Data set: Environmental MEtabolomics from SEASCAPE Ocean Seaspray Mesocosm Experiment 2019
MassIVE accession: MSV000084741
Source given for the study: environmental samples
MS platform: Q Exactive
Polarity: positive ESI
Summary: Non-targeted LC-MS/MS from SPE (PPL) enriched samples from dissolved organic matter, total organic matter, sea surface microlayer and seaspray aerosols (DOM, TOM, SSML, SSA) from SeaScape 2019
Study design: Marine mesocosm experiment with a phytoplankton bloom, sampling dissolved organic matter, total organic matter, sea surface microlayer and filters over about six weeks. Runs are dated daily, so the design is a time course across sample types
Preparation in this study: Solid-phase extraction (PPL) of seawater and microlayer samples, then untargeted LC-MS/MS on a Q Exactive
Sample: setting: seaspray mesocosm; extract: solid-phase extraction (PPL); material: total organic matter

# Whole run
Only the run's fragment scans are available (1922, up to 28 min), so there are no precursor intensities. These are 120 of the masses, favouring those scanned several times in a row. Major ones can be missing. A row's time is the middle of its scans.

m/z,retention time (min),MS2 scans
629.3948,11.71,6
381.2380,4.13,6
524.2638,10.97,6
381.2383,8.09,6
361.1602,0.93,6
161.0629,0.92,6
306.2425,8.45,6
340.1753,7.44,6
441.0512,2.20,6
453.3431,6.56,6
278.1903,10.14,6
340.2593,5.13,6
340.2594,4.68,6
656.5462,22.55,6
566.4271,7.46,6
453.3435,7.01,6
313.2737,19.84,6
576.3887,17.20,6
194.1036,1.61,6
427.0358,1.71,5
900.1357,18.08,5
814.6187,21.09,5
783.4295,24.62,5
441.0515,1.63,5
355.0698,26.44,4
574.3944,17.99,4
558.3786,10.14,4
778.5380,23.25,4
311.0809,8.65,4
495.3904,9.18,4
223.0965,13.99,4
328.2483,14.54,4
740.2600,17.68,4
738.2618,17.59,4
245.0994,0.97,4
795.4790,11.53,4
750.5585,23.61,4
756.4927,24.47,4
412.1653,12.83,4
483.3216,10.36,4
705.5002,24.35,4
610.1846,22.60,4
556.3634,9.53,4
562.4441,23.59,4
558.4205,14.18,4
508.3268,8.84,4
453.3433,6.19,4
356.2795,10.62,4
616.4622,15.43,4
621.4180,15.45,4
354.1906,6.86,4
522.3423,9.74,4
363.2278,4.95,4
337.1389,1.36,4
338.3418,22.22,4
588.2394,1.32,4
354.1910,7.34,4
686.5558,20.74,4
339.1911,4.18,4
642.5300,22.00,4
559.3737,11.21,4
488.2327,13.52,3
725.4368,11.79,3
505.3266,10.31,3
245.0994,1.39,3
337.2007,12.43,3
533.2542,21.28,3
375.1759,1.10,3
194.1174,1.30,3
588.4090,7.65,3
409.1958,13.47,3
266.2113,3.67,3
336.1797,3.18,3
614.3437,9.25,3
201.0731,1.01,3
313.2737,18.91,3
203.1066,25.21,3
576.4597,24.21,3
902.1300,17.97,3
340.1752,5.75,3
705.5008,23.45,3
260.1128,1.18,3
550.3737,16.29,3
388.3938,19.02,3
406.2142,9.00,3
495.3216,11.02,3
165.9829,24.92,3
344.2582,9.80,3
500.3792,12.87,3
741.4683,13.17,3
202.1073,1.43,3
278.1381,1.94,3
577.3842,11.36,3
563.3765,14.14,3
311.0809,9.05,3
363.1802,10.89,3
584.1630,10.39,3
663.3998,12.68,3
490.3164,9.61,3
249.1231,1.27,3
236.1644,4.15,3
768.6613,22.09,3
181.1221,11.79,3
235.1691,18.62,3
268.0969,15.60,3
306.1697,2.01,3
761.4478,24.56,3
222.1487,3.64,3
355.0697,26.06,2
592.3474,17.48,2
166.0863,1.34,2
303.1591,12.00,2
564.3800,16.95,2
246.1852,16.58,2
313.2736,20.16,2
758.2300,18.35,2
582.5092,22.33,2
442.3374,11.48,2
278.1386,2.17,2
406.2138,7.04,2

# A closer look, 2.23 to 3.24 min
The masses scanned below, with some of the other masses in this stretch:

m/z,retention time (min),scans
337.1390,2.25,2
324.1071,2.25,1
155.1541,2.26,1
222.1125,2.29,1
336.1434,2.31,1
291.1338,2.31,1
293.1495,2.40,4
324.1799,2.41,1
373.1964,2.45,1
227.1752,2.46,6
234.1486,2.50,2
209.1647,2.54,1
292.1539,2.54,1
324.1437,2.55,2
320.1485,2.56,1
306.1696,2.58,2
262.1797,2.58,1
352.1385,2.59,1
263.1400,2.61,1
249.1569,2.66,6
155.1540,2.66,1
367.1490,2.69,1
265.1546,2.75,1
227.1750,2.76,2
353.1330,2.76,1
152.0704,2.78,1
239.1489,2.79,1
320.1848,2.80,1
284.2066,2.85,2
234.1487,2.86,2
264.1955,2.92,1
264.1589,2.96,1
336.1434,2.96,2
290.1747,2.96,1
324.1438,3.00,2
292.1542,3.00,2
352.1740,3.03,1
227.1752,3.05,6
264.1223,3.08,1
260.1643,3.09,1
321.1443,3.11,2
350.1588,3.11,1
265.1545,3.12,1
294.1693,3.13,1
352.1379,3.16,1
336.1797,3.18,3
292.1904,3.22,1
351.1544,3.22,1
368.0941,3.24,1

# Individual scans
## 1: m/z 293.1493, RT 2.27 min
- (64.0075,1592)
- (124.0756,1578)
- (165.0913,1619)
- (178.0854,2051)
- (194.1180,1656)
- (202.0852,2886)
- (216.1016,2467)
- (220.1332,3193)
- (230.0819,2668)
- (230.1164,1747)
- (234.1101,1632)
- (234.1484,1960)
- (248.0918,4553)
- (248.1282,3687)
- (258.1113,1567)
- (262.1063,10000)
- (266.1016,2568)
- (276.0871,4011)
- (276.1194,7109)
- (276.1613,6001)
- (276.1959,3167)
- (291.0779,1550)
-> C15H21N2O4+; most likely C15H20N2O4 as [M+H]+. No structure assigned.

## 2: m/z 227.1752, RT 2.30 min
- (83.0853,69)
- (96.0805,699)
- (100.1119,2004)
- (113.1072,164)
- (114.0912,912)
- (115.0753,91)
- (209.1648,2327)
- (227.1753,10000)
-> Ion formula C12H23N2O2+; adduct and structure open.
Assigned peaks: 96.0805: C6H10N+; 100.1119: C6H14N+; 113.1072: C6H13N2+; 114.0912: C6H12NO+; 209.1648: C12H21N2O+ loss of H2O; 227.1753: precursor

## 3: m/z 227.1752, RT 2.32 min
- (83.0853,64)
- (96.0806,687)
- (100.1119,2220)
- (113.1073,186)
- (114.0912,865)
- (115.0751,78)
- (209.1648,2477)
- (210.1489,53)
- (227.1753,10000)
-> Ion formula C12H23N2O2+; adduct and structure open.
Assigned peaks: 96.0806: C6H10N+; 100.1119: C6H14N+; 113.1073: C6H13N2+; 114.0912: C6H12NO+; 209.1648: C12H21N2O+ loss of H2O; 227.1753: precursor

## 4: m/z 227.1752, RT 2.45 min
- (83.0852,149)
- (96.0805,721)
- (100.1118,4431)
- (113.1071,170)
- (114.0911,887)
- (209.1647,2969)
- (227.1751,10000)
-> Ion formula C12H23N2O2+; adduct and structure open.
Assigned peaks: 96.0805: C6H10N+; 100.1118: C6H14N+; 114.0911: C6H12NO+; 209.1647: C12H21N2O+ loss of H2O; 227.1751: precursor

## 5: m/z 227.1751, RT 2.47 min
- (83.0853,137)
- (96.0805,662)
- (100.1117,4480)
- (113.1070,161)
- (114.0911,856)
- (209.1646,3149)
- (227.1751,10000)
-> Ion formula C12H23N2O2+; adduct and structure open.
Assigned peaks: 96.0805: C6H10N+; 100.1117: C6H14N+; 114.0911: C6H12NO+; 209.1646: C12H21N2O+ loss of H2O; 227.1751: precursor

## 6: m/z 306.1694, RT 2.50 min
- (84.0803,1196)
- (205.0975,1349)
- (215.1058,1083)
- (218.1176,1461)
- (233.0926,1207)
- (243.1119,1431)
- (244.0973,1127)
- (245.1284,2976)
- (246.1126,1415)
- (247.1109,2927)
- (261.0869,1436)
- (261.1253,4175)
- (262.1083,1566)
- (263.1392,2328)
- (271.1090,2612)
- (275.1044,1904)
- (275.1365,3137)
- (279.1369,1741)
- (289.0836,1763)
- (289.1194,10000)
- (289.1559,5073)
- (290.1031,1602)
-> Best ion formula, uncertain: C17H24NO4+. This scan alone may not settle the call. Much of the strong signal is not assigned to this ion.

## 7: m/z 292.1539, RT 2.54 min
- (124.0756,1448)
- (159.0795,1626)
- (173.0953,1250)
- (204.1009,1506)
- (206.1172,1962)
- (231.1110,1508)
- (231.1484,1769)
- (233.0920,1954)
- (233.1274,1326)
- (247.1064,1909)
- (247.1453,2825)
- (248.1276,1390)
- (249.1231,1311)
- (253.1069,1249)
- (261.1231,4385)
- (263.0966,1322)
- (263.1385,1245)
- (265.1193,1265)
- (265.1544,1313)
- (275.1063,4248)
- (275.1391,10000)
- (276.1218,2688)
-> Probably not a sample metabolite as such: calcium adduct ion, CaC11H25N4ONa+.

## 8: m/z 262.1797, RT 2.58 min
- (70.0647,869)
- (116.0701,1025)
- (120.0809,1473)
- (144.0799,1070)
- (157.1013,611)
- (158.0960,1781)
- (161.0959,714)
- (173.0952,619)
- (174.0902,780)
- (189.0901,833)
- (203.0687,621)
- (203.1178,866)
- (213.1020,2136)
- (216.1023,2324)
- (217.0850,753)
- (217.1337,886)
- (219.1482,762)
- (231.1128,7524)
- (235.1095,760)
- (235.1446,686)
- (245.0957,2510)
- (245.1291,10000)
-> Best ion formula, uncertain: C16H24NO2+. Much of the strong signal is not assigned to this ion.

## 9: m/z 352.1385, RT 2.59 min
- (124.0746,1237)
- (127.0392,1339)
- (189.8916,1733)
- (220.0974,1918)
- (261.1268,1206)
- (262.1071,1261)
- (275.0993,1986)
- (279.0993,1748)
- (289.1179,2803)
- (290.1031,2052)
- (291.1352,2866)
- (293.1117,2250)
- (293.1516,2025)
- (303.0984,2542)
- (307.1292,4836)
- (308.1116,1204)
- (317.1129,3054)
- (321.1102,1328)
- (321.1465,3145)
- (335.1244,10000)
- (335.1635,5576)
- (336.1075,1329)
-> Likely metal adduct ion.

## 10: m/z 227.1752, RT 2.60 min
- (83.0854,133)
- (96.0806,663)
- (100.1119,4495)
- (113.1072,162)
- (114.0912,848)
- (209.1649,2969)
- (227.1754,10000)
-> Ion formula C12H23N2O2+; adduct and structure open.
Assigned peaks: 96.0806: C6H10N+; 100.1119: C6H14N+; 114.0912: C6H12NO+; 209.1649: C12H21N2O+ loss of H2O; 227.1754: precursor

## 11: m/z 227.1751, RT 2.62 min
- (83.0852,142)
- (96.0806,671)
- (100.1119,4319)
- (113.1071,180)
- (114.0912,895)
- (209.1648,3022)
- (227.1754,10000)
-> Ion formula C12H23N2O2+; adduct and structure open.
Assigned peaks: 96.0806: C6H10N+; 100.1119: C6H14N+; 113.1071: C6H13N2+; 114.0912: C6H12NO+; 209.1648: C12H21N2O+ loss of H2O; 227.1754: precursor

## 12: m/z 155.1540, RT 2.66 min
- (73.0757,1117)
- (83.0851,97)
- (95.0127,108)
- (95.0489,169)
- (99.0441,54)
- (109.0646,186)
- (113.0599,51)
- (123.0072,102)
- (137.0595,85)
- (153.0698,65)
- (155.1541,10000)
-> C9H19N2+; most likely C9H18N2 as [M+H]+. No structure assigned.
Assigned peaks: 73.0757: C3H9N2+ loss of C6H10; 83.0851: C6H11+ loss of C3H8N2; 155.1541: precursor
Possible structures for C9H18N2 [M+H]+ (probability): 0.07 N'-cyclohexyl-N,N-dimethylmethanimidamide, CN(C)C=NC1CCCCC1; 0.03 N'-cyclohexylpropanimidamide, CCC(N)=NC1CCCCC1; 0.90 other

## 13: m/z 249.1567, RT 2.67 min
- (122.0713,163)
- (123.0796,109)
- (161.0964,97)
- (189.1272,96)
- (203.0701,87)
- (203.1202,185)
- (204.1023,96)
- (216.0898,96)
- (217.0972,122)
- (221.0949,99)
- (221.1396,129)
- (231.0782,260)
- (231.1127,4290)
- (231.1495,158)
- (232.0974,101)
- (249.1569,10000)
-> Best ion formula, uncertain: C12H22N2NaO2+. This ion alone may not settle the call.

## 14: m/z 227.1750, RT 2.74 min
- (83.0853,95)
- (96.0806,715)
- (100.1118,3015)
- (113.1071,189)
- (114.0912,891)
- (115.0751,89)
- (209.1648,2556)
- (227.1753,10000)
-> Ion formula C12H23N2O2+; adduct and structure open.
Assigned peaks: 96.0806: C6H10N+; 100.1118: C6H14N+; 113.1071: C6H13N2+; 114.0912: C6H12NO+; 209.1648: C12H21N2O+ loss of H2O; 227.1753: precursor

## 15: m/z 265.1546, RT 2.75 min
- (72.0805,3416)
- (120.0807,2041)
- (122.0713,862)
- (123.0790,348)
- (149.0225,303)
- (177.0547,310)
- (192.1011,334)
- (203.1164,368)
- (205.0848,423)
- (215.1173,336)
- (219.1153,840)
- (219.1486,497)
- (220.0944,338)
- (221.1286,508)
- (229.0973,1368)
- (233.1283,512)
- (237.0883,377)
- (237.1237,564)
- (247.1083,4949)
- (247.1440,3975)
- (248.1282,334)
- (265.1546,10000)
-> C14H21N2O3+; most likely C14H20N2O3 as [M+H]+. No structure assigned. Likely class: Carboxylic acids and derivatives.
Assigned peaks: 72.0805: C4H10N+; 120.0807: C8H10N+; 149.0225: C8H5O3+; 177.0547: C10H9O3+ loss of C4H12N2; 192.1011: C11H14NO2+ loss of C3H7NO; 205.0848: C12H13O3+ loss of C2H8N2; 215.1173: C13H15N2O+; 219.1486: C13H19N2O+ loss of CH2O2; 221.1286: C12H17N2O2+ loss of C2H4O; 233.1283: C13H17N2O2+ loss of CH4O; 237.1237: C12H17N2O3+ loss of C2H4; 247.1440: C14H19N2O2+ loss of H2O; 248.1282: C14H18NO3+ loss of NH3; 265.1546: precursor

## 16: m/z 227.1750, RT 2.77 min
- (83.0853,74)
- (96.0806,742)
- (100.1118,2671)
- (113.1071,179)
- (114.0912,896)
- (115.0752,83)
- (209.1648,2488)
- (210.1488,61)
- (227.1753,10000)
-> Ion formula C12H23N2O2+; adduct and structure open.
Assigned peaks: 96.0806: C6H10N+; 100.1118: C6H14N+; 113.1071: C6H13N2+; 114.0912: C6H12NO+; 209.1648: C12H21N2O+ loss of H2O; 227.1753: precursor

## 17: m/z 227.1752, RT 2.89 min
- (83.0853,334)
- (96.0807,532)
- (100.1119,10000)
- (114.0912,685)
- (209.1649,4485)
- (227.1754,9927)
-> Ion formula C12H23N2O2+; adduct and structure open.
Assigned peaks: 96.0807: C6H10N+; 100.1119: C6H14N+; 114.0912: C6H12NO+; 209.1649: C12H21N2O+ loss of H2O; 227.1754: precursor

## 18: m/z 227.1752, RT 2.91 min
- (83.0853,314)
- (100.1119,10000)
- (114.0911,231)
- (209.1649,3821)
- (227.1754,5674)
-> Ion formula C12H23N2O2+; adduct and structure open.
Assigned peaks: 100.1119: C6H14N+; 209.1649: C12H21N2O+ loss of H2O; 227.1754: precursor

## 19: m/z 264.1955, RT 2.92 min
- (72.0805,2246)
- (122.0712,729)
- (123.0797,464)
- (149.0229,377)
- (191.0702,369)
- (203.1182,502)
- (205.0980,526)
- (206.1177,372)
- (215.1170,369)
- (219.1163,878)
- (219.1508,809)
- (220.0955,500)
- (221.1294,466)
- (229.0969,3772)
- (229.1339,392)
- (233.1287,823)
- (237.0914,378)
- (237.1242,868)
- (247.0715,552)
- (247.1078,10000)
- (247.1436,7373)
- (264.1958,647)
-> Best ion formula, uncertain: C16H26NO2+. Much of the strong signal is not assigned to this ion.

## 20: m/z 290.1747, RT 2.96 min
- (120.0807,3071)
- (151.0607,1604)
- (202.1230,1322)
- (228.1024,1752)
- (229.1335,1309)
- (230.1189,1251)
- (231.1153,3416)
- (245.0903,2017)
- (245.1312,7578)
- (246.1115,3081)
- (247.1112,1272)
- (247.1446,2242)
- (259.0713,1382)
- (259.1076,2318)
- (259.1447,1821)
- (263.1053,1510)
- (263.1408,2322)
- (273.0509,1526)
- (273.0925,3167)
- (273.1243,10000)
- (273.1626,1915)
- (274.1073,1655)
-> Best ion formula, uncertain: C17H24NO3+. Much of the strong signal is not assigned to this ion.

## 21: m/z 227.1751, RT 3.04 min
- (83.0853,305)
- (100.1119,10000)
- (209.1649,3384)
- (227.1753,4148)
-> Ion formula C12H23N2O2+; adduct and structure open.
Assigned peaks: 100.1119: C6H14N+; 209.1649: C12H21N2O+ loss of H2O; 227.1753: precursor

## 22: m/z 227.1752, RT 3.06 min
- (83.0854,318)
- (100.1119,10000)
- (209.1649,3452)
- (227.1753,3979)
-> Ion formula C12H23N2O2+; adduct and structure open.
Assigned peaks: 100.1119: C6H14N+; 209.1649: C12H21N2O+ loss of H2O; 227.1753: precursor

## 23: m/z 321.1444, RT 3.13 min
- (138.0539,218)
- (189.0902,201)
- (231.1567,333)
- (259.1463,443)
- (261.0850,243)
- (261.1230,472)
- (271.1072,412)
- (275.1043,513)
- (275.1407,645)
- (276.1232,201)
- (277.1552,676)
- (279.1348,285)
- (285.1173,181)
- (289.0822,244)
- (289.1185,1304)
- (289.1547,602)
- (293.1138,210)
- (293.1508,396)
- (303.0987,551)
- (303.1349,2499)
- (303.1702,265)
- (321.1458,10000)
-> Ion formula C16H21N2O5+; adduct and structure open.
Assigned peaks: 138.0539: C7H8NO2+; 189.0902: C12H13O2+; 261.1230: C14H17N2O3+ loss of C2H4O2; 271.1072: C15H15N2O3+; 276.1232: C15H18NO4+ loss of CH3NO; 277.1552: C15H21N2O3+ loss of CO2; 279.1348: C14H19N2O4+ loss of C2H2O; 289.1185: C15H17N2O4+ loss of CH4O; 293.1138: C14H17N2O5+ loss of C2H4; 303.1349: C16H19N2O4+ loss of H2O; 321.1458: precursor

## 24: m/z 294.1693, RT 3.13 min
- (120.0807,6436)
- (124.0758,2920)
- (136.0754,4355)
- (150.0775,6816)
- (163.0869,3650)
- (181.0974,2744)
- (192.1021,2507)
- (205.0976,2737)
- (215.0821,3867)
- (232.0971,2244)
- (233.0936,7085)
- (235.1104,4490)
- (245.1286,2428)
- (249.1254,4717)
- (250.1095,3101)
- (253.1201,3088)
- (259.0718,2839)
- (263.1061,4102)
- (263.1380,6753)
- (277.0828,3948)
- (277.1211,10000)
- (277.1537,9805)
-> By mass alone: 150.0775 C6H8N5+, 136.0754 C8H10NO+, 124.0758 C7H10NO+, 120.0807 C8H10N+. Often a marker: 136.0754 (tyrosine immonium), 120.0807 (phenylalanine immonium); isomers are possible.

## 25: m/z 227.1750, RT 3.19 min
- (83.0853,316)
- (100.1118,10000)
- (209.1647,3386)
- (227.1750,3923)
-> Ion formula C12H23N2O2+; adduct and structure open.
Assigned peaks: 100.1118: C6H14N+; 209.1647: C12H21N2O+ loss of H2O; 227.1750: precursor

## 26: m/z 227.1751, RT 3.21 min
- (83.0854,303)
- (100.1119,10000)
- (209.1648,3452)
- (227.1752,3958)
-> Ion formula C12H23N2O2+; adduct and structure open.
Assigned peaks: 100.1119: C6H14N+; 209.1648: C12H21N2O+ loss of H2O; 227.1752: precursor

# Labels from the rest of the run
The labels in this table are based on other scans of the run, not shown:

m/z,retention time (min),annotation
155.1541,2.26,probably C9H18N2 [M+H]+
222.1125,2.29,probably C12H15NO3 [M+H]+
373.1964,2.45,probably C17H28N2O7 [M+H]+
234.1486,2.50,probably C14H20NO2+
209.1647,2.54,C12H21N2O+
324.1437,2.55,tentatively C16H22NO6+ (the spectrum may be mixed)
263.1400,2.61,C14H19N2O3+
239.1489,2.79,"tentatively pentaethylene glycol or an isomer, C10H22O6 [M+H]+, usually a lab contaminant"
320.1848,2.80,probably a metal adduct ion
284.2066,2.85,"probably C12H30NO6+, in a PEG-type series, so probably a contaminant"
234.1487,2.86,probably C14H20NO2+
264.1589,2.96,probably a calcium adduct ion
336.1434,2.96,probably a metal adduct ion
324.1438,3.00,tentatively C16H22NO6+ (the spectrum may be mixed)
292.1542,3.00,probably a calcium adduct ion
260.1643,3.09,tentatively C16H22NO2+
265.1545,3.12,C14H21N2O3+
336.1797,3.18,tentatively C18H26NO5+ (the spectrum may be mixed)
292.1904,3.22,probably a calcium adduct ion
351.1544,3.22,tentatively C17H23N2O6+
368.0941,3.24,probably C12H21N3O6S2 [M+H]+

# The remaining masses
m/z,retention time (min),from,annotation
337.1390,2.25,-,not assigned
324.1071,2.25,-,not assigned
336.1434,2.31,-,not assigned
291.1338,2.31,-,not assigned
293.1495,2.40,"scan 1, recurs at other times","probably C15H20N2O4 [M+H]+ (perhaps background, or a peak's tail)"
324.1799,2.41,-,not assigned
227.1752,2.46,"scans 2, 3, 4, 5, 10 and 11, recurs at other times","C12H23N2O2+ (perhaps background, or a peak's tail)"
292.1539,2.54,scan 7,probably a calcium adduct ion
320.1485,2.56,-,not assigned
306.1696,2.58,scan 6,tentatively C17H24NO4+ (the spectrum may be mixed)
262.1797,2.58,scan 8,tentatively C16H24NO2+ (the spectrum may be mixed)
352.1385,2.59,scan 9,probably a metal adduct ion
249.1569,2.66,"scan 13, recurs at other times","tentatively C12H22N2NaO2+ (perhaps background, or a peak's tail)"
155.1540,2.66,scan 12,probably C9H18N2 [M+H]+
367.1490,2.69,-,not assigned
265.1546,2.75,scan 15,probably C14H20N2O3 [M+H]+
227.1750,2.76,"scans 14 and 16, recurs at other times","C12H23N2O2+ (perhaps background, or a peak's tail)"
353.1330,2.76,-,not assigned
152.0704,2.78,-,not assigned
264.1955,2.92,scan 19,tentatively C16H26NO2+ (the spectrum may be mixed)
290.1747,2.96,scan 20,tentatively C17H24NO3+ (the spectrum may be mixed)
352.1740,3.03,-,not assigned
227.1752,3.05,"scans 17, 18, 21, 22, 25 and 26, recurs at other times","C12H23N2O2+ (perhaps background, or a peak's tail)"
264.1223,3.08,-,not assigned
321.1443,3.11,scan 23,C16H21N2O5+
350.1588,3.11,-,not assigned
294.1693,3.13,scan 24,not assigned
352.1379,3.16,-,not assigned